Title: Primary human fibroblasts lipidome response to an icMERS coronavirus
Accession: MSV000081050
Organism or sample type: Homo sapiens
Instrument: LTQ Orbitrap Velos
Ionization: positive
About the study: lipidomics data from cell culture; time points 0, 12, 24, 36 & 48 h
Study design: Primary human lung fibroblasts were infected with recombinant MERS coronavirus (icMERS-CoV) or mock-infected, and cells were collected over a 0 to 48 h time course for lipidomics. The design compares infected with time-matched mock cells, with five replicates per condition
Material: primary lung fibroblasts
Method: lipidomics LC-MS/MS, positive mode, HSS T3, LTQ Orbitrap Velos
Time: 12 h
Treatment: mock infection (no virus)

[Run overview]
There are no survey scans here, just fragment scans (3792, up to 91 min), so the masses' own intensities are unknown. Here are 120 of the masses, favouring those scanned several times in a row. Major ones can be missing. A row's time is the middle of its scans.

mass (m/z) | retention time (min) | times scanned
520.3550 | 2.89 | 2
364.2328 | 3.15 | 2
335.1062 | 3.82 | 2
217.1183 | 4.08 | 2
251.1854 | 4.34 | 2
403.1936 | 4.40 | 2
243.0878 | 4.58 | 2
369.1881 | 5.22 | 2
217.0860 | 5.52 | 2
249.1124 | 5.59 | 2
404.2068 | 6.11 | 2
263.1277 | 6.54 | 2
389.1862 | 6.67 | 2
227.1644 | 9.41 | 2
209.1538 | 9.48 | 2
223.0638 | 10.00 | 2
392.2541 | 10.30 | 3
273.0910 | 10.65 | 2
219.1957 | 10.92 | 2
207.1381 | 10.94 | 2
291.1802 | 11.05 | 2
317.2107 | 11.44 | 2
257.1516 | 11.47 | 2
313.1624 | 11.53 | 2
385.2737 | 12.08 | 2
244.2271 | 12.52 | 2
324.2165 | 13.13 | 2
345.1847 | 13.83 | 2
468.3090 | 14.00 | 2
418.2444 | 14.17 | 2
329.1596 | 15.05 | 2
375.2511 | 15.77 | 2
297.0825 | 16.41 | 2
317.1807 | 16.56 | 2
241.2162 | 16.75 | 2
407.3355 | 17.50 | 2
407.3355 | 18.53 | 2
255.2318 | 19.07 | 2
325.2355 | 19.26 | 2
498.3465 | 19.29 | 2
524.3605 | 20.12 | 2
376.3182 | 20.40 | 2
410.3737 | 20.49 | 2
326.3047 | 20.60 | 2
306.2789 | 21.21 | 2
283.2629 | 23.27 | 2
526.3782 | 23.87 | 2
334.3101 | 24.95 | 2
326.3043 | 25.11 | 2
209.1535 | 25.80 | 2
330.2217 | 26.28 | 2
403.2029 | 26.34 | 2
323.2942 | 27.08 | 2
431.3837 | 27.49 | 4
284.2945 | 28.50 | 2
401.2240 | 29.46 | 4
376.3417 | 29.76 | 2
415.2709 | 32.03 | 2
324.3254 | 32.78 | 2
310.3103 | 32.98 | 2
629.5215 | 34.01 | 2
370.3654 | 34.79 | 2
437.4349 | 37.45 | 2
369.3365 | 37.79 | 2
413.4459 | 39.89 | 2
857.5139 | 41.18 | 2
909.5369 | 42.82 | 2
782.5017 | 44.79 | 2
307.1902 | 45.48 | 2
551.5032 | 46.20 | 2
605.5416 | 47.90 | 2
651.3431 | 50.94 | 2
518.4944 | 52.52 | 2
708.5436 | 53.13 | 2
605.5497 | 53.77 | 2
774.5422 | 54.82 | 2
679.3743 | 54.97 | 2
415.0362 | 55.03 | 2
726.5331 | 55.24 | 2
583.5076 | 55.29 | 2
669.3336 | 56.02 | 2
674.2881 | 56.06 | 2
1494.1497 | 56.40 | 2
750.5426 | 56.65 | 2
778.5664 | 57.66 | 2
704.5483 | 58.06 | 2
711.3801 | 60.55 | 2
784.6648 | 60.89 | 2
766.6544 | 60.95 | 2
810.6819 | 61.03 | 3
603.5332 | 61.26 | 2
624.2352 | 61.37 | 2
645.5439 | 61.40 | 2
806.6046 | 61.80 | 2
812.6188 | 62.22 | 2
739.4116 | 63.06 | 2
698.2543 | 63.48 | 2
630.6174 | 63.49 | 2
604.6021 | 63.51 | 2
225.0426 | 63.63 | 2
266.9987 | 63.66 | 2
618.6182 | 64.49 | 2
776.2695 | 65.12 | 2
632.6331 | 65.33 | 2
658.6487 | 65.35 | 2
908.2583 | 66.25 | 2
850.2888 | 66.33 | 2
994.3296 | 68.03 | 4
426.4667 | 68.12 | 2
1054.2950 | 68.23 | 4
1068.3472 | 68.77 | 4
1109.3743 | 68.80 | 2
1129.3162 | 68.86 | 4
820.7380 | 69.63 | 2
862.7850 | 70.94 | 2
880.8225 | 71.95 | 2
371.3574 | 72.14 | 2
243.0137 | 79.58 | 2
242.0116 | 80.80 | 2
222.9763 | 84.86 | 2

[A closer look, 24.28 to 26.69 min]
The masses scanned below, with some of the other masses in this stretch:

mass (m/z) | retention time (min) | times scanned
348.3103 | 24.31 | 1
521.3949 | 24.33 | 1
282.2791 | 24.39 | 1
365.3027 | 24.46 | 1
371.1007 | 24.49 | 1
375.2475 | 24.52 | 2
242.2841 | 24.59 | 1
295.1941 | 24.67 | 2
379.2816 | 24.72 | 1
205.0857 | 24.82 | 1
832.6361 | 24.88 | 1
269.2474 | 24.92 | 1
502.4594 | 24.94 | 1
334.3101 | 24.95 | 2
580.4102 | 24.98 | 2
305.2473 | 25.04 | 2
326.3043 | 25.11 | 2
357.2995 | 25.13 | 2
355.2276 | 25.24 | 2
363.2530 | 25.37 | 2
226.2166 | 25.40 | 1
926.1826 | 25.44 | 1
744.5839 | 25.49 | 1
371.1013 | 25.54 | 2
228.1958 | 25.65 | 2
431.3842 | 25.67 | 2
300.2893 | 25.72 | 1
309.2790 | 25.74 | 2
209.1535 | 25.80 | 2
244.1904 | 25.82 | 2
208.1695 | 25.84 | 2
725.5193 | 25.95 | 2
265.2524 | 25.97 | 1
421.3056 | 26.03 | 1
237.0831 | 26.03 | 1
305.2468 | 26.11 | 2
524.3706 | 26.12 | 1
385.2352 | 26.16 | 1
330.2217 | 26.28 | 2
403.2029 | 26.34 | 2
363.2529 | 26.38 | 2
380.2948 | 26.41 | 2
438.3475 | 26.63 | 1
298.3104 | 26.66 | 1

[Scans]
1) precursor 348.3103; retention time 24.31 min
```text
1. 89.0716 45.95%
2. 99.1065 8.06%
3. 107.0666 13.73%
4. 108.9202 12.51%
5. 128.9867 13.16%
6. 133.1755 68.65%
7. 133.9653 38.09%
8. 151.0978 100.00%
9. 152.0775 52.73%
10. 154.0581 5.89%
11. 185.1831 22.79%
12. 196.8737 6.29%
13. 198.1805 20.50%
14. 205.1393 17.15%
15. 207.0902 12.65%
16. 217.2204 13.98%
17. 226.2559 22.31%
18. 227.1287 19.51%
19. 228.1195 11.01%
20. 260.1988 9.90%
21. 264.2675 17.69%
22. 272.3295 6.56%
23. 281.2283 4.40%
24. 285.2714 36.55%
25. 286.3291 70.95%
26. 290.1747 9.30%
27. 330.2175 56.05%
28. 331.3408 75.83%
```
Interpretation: Ion formula probably C19H42NO4+. A better scan would help confirm this. Much of the strong signal is not assigned to this ion.

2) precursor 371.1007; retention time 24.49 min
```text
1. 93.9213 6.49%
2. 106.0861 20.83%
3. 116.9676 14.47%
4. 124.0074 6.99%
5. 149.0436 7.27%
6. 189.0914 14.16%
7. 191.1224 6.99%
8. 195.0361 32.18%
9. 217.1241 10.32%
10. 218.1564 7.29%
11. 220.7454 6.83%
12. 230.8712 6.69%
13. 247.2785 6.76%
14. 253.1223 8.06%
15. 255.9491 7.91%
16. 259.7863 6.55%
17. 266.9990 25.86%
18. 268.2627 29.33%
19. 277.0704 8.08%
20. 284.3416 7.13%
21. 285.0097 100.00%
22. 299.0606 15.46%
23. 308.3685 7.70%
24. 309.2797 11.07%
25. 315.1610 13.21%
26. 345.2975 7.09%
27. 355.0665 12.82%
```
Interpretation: Reads as siloxane background ion. A better scan would help confirm this. (p = 0.93)

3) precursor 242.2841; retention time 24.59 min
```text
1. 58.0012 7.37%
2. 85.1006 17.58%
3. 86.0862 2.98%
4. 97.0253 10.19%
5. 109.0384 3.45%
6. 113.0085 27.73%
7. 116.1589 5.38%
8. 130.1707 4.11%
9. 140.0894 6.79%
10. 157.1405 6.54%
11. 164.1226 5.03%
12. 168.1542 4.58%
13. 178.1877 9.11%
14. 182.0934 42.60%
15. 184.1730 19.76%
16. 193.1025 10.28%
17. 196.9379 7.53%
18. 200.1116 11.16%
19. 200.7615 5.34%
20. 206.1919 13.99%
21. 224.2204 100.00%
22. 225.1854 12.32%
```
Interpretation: Composition C16H36N+; not identified further. Much of the strong signal is not assigned to this ion.

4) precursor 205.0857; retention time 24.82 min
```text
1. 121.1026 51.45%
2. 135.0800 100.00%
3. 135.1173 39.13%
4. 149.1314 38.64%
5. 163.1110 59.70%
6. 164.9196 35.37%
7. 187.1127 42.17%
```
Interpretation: Ion formula probably C12H13O3+. This spectrum alone may not be enough to confirm it.

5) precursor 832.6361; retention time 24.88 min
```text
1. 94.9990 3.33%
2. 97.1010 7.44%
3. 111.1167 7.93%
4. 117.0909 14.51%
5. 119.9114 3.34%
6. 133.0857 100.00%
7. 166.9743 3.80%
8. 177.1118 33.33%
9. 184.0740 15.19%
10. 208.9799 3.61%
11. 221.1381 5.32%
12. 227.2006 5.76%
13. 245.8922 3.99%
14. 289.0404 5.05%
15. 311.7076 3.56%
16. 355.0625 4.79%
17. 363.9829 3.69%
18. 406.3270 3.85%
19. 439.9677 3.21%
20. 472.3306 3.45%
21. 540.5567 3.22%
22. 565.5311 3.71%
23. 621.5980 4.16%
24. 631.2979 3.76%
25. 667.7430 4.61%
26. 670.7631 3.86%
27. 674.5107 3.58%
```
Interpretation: [M+NH4]+ of C42H86O14; a weak lead is CCCCCCCCCCCCCCCCOCCOCCOCCOCCOCCOCCOCCOCCOCCOCCOCCOCCOCCO or something close to it. (p = 0.52). Likely class: Organooxygen compounds.
Peak formulas, by exact mass: 289.0404: C7H13O12+ | 227.2006: C14H27O2+ | 221.1381: C10H21O5+ | 177.1118: C8H17O4+ | 133.0857: C6H13O3+ | 117.0909: C6H13O2+ | 111.1167: C8H15+ | 97.1010: C7H13+
Chance of each structure for C42H86O14 [M+NH4]+: CCCCCCCCCCCCCCCCOCCOCCOCCOCCOCCOCCOCCOCCOCCOCCOCCOCCOCCO, p=0.46 | none of these, p=0.54

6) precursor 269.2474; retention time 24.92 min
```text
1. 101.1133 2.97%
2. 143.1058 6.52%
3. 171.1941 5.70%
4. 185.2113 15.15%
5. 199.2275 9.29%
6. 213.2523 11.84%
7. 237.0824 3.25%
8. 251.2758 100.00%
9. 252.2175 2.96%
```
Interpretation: Ion formula probably C17H33O2+. A better scan would help confirm this. Much of the strong signal is not assigned to this ion.

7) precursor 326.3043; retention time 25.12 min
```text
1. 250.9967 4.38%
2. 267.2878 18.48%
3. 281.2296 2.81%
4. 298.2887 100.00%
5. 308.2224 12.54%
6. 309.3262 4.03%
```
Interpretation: Ion formula probably C20H40NO2+.

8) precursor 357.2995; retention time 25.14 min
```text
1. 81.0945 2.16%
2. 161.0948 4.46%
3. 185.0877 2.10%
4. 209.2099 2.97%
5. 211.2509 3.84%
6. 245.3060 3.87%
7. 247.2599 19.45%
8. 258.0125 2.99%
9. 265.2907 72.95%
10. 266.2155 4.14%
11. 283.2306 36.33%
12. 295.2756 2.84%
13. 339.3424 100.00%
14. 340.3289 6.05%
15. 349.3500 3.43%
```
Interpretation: Composition C21H41O4+; not identified further. A better scan would help confirm this. Much of the strong signal is not assigned to this ion.

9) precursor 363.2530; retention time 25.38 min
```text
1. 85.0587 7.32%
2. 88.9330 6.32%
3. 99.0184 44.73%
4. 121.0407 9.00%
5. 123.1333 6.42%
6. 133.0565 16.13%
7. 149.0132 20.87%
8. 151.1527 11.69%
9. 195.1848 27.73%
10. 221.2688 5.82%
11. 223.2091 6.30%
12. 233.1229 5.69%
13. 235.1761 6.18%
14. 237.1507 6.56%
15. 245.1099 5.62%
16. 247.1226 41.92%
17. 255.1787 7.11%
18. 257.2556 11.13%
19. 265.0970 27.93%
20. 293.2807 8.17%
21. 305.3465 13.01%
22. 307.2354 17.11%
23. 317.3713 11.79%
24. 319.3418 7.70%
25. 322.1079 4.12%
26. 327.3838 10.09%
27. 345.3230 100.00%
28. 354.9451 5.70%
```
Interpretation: Ion formula probably C22H35O4+. A better scan would help confirm this. Much of the strong signal is not assigned to this ion.

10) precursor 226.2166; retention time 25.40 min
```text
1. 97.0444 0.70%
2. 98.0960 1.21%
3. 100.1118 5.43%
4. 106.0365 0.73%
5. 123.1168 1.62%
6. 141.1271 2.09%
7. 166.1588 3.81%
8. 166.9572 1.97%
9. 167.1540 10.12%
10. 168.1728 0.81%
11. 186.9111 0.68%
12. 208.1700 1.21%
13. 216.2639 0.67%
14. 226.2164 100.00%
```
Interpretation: Ion formula probably C14H28NO+. This spectrum alone may not be enough to confirm it. (p = 0.84).
Peak formulas, by exact mass: 226.2164: C14H28NO+ precursor | 166.1588: C11H20N+ (C3H8O lost) | 141.1271: C9H17O+ (C5H11N lost) | 123.1168: C9H15+ (C5H13NO lost) | 100.1118: C6H14N+ (C8H14O lost) | 98.0960: C6H12N+ (C8H16O lost)

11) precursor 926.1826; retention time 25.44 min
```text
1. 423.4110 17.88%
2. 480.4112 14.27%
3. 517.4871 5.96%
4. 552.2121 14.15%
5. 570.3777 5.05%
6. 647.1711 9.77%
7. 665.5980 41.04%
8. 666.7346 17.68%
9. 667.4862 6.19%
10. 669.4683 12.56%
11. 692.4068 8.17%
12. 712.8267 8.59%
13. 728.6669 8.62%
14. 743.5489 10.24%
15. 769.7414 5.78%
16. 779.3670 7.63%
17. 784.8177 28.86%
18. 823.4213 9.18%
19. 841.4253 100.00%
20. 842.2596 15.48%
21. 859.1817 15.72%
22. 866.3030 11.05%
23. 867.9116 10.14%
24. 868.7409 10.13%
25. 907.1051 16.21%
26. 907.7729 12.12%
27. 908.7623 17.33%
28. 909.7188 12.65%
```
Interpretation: Ion formula probably C28H47N7O20P3S+. A better scan would help confirm this. Much of the strong signal is not assigned to this ion.

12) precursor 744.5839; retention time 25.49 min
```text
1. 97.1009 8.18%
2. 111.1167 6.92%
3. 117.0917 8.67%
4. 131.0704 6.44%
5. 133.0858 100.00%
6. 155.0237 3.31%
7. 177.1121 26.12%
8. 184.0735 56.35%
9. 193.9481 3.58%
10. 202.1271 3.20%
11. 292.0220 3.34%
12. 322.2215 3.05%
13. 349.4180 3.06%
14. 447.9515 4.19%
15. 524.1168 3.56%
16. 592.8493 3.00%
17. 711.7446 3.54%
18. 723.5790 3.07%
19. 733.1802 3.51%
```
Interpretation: Fragments with one fitting formula: 133.0858 C6H13O3+, 131.0704 C6H11O3+, 111.1167 C8H15+, 97.1009 C7H13+. Commonly read as 133.0858 (polyethylene glycol unit), though other structures fit.

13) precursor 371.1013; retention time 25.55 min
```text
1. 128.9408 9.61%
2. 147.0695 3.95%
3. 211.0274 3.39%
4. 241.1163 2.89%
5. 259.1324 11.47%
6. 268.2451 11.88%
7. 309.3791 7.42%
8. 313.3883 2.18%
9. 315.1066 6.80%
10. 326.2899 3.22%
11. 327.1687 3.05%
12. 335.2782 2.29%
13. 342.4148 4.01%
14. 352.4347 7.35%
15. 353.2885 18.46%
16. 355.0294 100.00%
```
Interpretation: Reads as siloxane background ion. A better scan would help confirm this. (p = 0.93)

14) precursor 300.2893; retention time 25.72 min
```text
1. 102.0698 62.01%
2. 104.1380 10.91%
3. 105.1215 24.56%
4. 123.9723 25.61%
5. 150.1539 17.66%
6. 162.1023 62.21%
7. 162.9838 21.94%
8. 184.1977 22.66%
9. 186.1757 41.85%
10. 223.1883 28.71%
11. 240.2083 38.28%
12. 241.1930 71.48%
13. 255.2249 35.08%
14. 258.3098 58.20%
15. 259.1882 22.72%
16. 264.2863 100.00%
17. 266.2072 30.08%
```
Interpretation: Composition C18H38NO2+; not identified further. Much of the strong signal is not assigned to this ion.

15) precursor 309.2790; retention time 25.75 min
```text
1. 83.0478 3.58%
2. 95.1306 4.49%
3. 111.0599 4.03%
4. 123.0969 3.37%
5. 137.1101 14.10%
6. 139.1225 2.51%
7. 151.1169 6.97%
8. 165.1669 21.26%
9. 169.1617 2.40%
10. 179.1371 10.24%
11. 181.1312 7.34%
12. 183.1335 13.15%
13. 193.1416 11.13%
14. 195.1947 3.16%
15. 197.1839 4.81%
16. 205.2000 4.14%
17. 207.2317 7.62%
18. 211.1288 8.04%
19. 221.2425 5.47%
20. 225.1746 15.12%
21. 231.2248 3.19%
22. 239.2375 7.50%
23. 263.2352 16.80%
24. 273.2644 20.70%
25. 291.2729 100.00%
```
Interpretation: Composition C20H37O2+; not identified further. A better scan would help confirm this.

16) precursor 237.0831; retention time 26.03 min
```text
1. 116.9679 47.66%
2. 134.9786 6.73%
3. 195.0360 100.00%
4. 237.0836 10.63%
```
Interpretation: Reads as inorganic or metal-containing ion. (p = 0.93)

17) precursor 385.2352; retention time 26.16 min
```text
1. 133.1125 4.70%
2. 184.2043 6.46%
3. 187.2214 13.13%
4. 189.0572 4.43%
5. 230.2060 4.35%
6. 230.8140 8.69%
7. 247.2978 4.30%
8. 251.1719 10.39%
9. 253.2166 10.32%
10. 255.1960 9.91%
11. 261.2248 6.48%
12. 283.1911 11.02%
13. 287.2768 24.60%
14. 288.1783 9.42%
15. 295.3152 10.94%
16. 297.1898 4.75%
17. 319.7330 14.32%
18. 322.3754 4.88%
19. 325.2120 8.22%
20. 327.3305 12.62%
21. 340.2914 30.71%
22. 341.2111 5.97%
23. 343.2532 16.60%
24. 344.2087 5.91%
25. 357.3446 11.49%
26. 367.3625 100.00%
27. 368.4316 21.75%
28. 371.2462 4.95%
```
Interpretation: Ion formula probably C22H34NaO4+. A better scan would help confirm this. Much of the strong signal is not assigned to this ion.

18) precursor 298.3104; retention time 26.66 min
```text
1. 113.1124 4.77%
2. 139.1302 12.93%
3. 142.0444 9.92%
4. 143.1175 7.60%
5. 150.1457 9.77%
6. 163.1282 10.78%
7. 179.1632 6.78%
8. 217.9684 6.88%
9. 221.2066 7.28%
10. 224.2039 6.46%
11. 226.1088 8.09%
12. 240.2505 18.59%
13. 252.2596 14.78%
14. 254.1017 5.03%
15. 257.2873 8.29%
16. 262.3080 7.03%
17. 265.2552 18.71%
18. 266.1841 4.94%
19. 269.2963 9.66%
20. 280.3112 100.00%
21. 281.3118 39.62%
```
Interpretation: Ion formula probably C19H40NO+. Much of the strong signal is not assigned to this ion.

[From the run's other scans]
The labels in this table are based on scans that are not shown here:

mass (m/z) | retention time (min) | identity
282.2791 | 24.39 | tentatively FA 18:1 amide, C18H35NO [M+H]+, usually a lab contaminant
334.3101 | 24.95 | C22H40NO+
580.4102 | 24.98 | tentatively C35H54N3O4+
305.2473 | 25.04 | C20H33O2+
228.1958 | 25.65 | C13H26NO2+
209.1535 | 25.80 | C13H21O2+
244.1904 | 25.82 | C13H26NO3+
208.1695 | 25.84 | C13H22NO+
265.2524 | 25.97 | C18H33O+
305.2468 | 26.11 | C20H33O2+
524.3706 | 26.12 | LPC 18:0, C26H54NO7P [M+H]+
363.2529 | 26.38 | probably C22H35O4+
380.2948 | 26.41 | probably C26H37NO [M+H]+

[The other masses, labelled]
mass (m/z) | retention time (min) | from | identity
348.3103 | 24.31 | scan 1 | tentatively C19H42NO4+ (the spectrum may be mixed)
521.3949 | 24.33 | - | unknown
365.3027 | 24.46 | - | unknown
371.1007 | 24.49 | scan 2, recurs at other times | probably a siloxane background ion (perhaps background, or a peak's tail)
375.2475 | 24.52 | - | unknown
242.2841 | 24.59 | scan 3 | probably C16H36N+ (the spectrum may be mixed)
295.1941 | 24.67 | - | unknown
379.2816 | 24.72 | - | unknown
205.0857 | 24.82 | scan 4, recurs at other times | tentatively C12H13O3+ (perhaps background, or a peak's tail)
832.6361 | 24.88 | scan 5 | tentatively CCCCCCCCCCCCCCCCOCCOCCOCCOCCOCCOCCOCCOCCOCCOCCOCCOCCOCCO or an isomer, C42H86O14 [M+NH4]+, usually a lab contaminant
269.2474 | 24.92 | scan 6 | tentatively C17H33O2+ (the spectrum may be mixed)
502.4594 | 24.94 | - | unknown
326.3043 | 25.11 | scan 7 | tentatively C20H40NO2+
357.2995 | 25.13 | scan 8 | probably C21H41O4+ (the spectrum may be mixed)
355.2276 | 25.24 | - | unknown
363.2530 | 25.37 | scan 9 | tentatively C22H35O4+ (the spectrum may be mixed)
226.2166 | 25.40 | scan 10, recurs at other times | tentatively C14H28NO+ (perhaps background, or a peak's tail)
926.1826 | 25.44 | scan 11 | tentatively C28H47N7O20P3S+ (the spectrum may be mixed)
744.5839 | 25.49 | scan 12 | unknown
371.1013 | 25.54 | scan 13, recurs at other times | probably a siloxane background ion (perhaps background, or a peak's tail)
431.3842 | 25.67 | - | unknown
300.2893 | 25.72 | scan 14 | probably C18H38NO2+ (the spectrum may be mixed)
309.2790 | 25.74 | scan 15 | probably C20H37O2+
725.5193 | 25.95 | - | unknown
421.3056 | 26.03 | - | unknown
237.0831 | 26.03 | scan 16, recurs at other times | probably an inorganic or metal-containing ion (perhaps background, or a peak's tail)
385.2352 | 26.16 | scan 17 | tentatively C22H34NaO4+ (the spectrum may be mixed)
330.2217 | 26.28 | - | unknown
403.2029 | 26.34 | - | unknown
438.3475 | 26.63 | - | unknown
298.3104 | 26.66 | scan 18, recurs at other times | tentatively C19H40NO+ (the spectrum may be mixed) (perhaps background, or a peak's tail)